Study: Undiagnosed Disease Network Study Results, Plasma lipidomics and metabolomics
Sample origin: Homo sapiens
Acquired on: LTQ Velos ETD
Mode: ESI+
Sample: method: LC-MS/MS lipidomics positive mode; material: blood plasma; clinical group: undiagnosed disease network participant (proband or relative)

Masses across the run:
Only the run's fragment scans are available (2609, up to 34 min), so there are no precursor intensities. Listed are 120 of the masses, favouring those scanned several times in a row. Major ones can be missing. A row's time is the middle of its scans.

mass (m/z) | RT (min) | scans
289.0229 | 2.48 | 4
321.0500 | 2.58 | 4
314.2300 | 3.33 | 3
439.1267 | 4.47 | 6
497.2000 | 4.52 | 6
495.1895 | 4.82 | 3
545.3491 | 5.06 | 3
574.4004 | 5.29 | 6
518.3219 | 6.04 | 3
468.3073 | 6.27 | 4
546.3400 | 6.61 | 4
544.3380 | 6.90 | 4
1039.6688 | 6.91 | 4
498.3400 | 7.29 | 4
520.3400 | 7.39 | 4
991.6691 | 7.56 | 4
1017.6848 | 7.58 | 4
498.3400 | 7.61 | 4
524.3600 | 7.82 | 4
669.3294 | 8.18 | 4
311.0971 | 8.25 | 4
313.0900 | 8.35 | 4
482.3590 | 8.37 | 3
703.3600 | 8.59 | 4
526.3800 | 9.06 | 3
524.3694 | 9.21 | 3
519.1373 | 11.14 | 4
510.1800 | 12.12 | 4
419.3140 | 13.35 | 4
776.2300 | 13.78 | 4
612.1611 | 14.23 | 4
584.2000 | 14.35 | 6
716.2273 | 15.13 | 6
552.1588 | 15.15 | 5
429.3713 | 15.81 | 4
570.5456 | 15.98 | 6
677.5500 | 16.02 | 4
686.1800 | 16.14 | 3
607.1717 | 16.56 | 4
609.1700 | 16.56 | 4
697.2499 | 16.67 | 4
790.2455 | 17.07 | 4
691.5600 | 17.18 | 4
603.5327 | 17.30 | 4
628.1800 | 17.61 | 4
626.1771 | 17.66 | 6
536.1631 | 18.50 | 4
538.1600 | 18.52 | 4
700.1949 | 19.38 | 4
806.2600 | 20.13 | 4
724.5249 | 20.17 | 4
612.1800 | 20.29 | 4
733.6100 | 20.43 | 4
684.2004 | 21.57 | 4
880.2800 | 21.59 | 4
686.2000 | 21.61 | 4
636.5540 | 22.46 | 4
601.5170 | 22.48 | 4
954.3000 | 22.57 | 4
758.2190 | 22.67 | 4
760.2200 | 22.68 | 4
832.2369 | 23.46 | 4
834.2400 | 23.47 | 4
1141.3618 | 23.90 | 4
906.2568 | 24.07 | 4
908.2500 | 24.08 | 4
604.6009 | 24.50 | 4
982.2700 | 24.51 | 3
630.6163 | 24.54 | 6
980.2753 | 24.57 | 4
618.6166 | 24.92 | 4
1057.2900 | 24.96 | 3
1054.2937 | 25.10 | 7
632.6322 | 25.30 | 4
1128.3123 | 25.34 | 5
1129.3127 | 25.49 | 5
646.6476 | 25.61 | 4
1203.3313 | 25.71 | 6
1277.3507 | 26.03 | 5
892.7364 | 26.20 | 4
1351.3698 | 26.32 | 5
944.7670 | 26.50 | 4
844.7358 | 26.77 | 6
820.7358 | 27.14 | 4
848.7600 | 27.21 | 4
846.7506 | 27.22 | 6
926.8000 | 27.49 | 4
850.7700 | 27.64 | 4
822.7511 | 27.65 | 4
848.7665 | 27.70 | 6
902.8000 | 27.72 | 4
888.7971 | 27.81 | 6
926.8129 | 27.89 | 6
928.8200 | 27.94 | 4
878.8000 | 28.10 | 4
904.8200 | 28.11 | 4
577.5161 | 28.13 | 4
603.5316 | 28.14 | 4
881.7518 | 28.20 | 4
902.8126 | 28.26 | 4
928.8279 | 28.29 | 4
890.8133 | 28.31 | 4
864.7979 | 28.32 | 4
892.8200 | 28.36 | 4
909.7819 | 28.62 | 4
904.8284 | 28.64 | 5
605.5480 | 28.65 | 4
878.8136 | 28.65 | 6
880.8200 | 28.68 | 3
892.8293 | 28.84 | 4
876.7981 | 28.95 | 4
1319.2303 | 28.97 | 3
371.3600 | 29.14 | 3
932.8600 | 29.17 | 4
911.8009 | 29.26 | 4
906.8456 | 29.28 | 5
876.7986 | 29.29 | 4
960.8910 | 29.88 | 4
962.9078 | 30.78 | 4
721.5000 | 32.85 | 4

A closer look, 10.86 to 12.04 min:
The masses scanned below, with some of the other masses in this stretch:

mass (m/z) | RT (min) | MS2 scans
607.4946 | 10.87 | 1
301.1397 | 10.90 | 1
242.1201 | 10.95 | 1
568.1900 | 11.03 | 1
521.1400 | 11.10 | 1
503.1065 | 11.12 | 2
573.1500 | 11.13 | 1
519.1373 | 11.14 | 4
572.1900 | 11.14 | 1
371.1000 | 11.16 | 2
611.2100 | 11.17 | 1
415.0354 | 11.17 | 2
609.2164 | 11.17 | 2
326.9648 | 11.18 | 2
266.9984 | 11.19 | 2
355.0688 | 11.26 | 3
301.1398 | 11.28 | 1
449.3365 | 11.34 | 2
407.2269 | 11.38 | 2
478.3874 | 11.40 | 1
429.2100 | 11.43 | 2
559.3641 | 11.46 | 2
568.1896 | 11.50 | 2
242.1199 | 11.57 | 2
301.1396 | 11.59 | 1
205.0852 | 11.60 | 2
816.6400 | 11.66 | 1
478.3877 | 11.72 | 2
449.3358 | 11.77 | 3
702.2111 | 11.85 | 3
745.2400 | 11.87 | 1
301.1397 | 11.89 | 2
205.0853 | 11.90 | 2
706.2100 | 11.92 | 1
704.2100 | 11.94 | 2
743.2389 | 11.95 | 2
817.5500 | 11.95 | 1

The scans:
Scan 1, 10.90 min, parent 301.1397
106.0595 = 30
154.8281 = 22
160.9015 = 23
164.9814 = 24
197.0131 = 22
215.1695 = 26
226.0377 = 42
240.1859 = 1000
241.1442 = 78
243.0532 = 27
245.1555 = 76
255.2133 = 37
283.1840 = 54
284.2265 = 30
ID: Ion formula probably C16H22NaO4+.

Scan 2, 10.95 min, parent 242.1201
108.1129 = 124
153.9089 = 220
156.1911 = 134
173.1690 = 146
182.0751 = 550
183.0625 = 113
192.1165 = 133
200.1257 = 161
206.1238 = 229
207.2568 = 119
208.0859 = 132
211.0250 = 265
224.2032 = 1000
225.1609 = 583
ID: Ion formula probably C12H20NO2S+. A better scan would help confirm this. Much of the strong signal is not assigned to this ion.

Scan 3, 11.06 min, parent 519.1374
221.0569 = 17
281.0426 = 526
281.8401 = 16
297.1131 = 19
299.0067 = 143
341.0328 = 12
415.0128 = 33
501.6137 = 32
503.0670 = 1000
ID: Reads as siloxane background ion. A better scan would help confirm this. Estimated probability 0.93.

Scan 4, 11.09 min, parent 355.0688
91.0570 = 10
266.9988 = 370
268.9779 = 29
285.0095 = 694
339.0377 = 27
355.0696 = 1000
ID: Reads as siloxane background ion. Estimated probability 0.95.

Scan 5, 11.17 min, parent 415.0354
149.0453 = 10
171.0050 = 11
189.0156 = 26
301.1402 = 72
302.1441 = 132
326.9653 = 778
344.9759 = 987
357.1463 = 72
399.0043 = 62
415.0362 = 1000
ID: Reads as inorganic or metal-containing ion. Estimated probability 0.80.

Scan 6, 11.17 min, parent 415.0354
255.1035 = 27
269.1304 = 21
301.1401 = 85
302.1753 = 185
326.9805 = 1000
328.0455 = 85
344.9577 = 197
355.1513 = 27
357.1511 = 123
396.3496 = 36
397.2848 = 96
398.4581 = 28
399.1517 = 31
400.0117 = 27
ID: Reads as inorganic or metal-containing ion. A better scan would help confirm this. Estimated probability 0.78.

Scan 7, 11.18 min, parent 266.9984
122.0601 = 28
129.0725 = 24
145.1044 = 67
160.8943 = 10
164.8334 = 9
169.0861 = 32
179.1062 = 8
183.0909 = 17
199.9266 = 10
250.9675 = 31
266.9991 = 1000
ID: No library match. No formula scored well.

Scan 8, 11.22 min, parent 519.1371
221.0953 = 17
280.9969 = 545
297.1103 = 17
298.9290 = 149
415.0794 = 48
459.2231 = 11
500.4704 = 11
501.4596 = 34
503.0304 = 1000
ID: Reads as siloxane background ion. A better scan would help confirm this. Estimated probability 0.93.

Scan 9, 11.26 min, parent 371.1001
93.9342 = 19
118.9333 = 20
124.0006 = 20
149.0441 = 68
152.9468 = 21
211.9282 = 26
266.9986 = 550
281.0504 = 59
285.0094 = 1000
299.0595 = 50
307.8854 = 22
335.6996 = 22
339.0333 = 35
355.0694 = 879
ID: Reads as siloxane background ion. A better scan would help confirm this. Estimated probability 0.93.

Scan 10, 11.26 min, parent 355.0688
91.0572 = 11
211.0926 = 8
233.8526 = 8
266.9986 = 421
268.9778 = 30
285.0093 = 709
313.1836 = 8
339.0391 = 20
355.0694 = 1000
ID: Reads as siloxane background ion. Estimated probability 0.95.

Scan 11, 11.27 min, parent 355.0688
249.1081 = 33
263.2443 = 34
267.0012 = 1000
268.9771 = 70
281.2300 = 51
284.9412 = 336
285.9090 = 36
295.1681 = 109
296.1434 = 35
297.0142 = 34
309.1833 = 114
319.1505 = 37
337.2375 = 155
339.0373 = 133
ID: Reads as siloxane background ion. A better scan would help confirm this. Estimated probability 0.93.

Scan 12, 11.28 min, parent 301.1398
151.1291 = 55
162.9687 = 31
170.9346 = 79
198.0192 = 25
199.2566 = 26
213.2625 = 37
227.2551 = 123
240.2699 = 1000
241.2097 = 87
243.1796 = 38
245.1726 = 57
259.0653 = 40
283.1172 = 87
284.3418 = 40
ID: Ion formula probably C16H22NaO4+. A better scan would help confirm this.

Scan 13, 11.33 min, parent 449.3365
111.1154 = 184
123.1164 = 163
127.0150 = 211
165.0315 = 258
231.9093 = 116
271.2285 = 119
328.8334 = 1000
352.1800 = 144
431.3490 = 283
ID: Ion formula probably C26H45N2O4+. A better scan would help confirm this.

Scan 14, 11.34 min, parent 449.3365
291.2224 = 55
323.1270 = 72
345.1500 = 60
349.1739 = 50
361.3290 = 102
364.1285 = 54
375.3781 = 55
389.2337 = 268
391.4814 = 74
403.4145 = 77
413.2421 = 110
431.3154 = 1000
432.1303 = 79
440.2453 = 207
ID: Ion formula probably C26H45N2O4+. A better scan would help confirm this. Much of the strong signal is not assigned to this ion.

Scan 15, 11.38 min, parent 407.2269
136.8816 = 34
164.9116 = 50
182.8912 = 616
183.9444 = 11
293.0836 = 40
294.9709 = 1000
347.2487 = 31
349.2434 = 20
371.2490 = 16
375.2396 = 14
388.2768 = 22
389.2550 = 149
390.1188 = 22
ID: Composition C20H39O4S2+; not identified further. A better scan would help confirm this. Much of the strong signal is not assigned to this ion.

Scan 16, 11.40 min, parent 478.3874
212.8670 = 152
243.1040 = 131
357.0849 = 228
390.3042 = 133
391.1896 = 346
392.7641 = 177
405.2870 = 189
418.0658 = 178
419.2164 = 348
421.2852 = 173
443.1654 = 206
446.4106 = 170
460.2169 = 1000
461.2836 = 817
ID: Composition C29H52NO4+; not identified further. A better scan would help confirm this. Much of the strong signal is not assigned to this ion.

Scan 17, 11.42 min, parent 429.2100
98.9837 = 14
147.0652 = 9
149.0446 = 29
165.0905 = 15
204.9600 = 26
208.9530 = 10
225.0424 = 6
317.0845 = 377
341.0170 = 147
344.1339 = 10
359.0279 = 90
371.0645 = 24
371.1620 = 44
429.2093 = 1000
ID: Reads as siloxane background ion. A better scan would help confirm this. Estimated probability 0.93.

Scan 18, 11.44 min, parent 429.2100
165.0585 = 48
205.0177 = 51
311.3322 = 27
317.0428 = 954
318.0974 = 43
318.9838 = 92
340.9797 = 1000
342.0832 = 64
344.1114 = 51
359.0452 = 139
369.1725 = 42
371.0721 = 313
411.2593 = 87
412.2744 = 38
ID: Ion formula probably C20H38NaO4S2+. Another ion of the same compound would help confirm this. Much of the strong signal is not assigned to this ion.

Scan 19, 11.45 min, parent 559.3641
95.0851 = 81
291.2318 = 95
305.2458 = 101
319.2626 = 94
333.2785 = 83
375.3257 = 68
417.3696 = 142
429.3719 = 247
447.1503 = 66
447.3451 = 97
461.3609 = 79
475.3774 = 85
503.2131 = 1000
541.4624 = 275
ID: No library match. No formula scored well. By mass alone: 95.0851 C7H11+.

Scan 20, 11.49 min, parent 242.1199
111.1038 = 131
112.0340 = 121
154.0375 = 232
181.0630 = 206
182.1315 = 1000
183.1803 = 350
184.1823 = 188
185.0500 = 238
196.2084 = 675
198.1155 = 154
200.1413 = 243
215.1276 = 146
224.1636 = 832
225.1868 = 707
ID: Ion formula probably C12H20NO2S+. A better scan would help confirm this. Much of the strong signal is not assigned to this ion.

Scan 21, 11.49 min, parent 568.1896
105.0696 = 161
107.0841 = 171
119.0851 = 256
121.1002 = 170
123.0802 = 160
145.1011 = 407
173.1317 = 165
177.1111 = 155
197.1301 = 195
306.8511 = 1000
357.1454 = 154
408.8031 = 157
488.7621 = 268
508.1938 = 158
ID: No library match. No formula scored well. By mass alone: 173.1317 C13H17+, 145.1011 C11H13+, 123.0802 C8H11O+, 119.0851 C9H11+, 105.0696 C8H9+.

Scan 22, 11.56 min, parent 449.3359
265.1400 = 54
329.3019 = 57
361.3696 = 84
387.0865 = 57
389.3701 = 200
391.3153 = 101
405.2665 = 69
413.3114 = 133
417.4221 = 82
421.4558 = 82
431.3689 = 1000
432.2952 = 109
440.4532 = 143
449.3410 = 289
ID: Ion formula probably C26H45N2O4+. A better scan would help confirm this. Much of the strong signal is not assigned to this ion.

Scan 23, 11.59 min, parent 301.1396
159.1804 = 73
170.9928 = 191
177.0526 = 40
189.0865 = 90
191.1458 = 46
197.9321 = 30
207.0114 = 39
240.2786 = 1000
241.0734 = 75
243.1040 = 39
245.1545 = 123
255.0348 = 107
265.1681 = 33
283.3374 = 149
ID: Ion formula probably C16H22NaO4+. A better scan would help confirm this.

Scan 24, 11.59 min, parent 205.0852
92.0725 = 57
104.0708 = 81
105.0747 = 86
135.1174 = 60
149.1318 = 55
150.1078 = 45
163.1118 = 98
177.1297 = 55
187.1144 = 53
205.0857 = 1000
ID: Ion formula probably C12H13O3+. A better scan would help confirm this.

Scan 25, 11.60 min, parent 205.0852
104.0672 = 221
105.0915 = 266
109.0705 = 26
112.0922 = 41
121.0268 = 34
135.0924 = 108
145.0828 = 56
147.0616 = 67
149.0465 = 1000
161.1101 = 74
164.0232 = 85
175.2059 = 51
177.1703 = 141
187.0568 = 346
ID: Ion formula probably C12H13O3+. A better scan would help confirm this. Much of the strong signal is not assigned to this ion.

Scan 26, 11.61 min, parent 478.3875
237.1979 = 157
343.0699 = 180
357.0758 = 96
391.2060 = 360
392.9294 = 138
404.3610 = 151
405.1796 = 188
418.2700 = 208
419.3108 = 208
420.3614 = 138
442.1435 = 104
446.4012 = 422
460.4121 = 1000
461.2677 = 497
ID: Ion formula probably C29H52NO4+. Much of the strong signal is not assigned to this ion.

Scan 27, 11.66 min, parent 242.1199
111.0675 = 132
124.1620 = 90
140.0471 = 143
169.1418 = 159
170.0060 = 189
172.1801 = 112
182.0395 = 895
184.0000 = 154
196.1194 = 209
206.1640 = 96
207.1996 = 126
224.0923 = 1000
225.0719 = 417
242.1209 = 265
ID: Ion formula probably C12H20NO2S+. A better scan would help confirm this. Much of the strong signal is not assigned to this ion.

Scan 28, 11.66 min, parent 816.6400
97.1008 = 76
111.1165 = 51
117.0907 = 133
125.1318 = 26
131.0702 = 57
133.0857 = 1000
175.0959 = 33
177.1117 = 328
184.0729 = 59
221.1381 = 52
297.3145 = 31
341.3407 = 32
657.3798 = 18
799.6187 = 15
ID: Likely formula C42H86O13 ([M+NH4]+, ion C42H90NO13+). Estimated probability 0.93.
Chance of each structure for C42H86O13 [M+NH4]+:
CCCCCCCCCCCCCCCCCCOCCOCCOCCOCCOCCOCCOCCOCCOCCOCCOCCOCCO: 0.49
other: 0.51
Annotated peaks:
97.1008 C7H13+
111.1165 C8H15+
117.0907 C6H13O2+
131.0702 C6H11O3+
133.0857 C6H13O3+
177.1117 C8H17O4+
221.1381 C10H21O5+

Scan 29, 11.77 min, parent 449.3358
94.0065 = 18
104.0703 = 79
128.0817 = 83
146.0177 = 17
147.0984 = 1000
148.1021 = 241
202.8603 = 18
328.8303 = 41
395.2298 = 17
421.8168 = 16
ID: Ion formula probably C26H45N2O4+. A better scan would help confirm this. Much of the strong signal is not assigned to this ion.

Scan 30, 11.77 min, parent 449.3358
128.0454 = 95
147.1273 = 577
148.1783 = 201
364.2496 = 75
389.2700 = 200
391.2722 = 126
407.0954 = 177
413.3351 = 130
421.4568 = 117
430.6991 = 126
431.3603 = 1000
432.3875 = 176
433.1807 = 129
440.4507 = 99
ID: Ion formula probably C26H45N2O4+. A better scan would help confirm this. Much of the strong signal is not assigned to this ion.

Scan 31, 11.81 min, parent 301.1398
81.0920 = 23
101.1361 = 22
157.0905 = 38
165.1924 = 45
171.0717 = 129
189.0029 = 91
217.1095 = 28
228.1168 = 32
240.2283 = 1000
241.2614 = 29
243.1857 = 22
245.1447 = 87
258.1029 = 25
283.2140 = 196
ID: Composition C16H22NaO4+; not identified further. A better scan would help confirm this.

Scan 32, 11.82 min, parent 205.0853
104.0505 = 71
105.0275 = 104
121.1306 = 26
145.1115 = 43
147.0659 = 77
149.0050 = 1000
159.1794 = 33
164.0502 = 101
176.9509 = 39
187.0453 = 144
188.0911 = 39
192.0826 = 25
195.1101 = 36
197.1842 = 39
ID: Ion formula probably C12H13O3+. A better scan would help confirm this. Much of the strong signal is not assigned to this ion.

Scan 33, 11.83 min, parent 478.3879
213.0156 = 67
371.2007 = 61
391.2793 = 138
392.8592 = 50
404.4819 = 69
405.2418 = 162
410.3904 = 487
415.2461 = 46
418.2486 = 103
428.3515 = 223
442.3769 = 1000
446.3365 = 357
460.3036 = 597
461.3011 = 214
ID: Ion formula probably C29H52NO4+. A better scan would help confirm this. Much of the strong signal is not assigned to this ion.

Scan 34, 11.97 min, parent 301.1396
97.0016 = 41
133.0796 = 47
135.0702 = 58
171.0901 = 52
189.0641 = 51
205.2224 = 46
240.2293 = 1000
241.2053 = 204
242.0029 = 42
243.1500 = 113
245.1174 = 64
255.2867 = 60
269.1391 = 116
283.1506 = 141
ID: Composition C16H22NaO4+; not identified further. A better scan would help confirm this.

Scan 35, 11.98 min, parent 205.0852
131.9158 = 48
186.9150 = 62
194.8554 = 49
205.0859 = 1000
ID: Ion formula probably C12H13O3+.

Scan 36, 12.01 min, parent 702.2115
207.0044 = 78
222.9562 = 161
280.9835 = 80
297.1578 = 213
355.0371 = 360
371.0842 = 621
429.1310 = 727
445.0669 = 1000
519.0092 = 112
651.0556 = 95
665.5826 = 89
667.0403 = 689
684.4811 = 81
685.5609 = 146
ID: Reads as siloxane background ion. A better scan would help confirm this. Estimated probability 0.93.

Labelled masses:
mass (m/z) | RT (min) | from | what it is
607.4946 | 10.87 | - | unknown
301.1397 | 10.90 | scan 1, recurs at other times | tentatively C16H22NaO4+ (perhaps background, or a peak's tail)
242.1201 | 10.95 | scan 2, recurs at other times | tentatively C12H20NO2S+ (the spectrum may be mixed) (perhaps background, or a peak's tail)
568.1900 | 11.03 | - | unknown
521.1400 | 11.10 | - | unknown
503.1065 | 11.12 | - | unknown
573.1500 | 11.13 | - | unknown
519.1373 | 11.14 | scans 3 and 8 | probably a siloxane background ion
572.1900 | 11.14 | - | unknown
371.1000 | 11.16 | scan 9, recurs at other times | probably a siloxane background ion (perhaps background, or a peak's tail)
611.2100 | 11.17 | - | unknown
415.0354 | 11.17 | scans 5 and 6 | probably an inorganic or metal-containing ion
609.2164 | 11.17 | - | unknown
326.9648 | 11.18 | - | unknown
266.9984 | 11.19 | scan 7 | unknown
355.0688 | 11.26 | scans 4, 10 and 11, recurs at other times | probably a siloxane background ion (perhaps background, or a peak's tail)
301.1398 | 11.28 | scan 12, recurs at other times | tentatively C16H22NaO4+ (perhaps background, or a peak's tail)
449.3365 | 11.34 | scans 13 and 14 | tentatively C26H45N2O4+
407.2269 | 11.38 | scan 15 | probably C20H39O4S2+ (the spectrum may be mixed)
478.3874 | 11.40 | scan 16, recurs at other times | probably C29H52NO4+ (the spectrum may be mixed) (perhaps background, or a peak's tail)
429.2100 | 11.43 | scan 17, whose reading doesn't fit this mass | unknown
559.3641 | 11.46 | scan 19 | unknown
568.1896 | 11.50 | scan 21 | unknown
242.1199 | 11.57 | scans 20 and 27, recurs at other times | tentatively C12H20NO2S+ (the spectrum may be mixed) (perhaps background, or a peak's tail)
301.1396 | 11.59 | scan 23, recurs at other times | tentatively C16H22NaO4+ (perhaps background, or a peak's tail)
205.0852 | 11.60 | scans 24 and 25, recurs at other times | tentatively C12H13O3+ (perhaps background, or a peak's tail)
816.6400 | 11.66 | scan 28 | probably C42H86O13 [M+NH4]+
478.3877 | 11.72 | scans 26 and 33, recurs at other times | tentatively C29H52NO4+ (the spectrum may be mixed) (perhaps background, or a peak's tail)
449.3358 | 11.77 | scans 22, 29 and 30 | tentatively C26H45N2O4+ (the spectrum may be mixed)
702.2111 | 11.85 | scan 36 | probably a siloxane background ion
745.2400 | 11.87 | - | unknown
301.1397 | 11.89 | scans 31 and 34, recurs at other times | probably C16H22NaO4+ (perhaps background, or a peak's tail)
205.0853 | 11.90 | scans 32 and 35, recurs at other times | tentatively C12H13O3+ (the spectrum may be mixed) (perhaps background, or a peak's tail)
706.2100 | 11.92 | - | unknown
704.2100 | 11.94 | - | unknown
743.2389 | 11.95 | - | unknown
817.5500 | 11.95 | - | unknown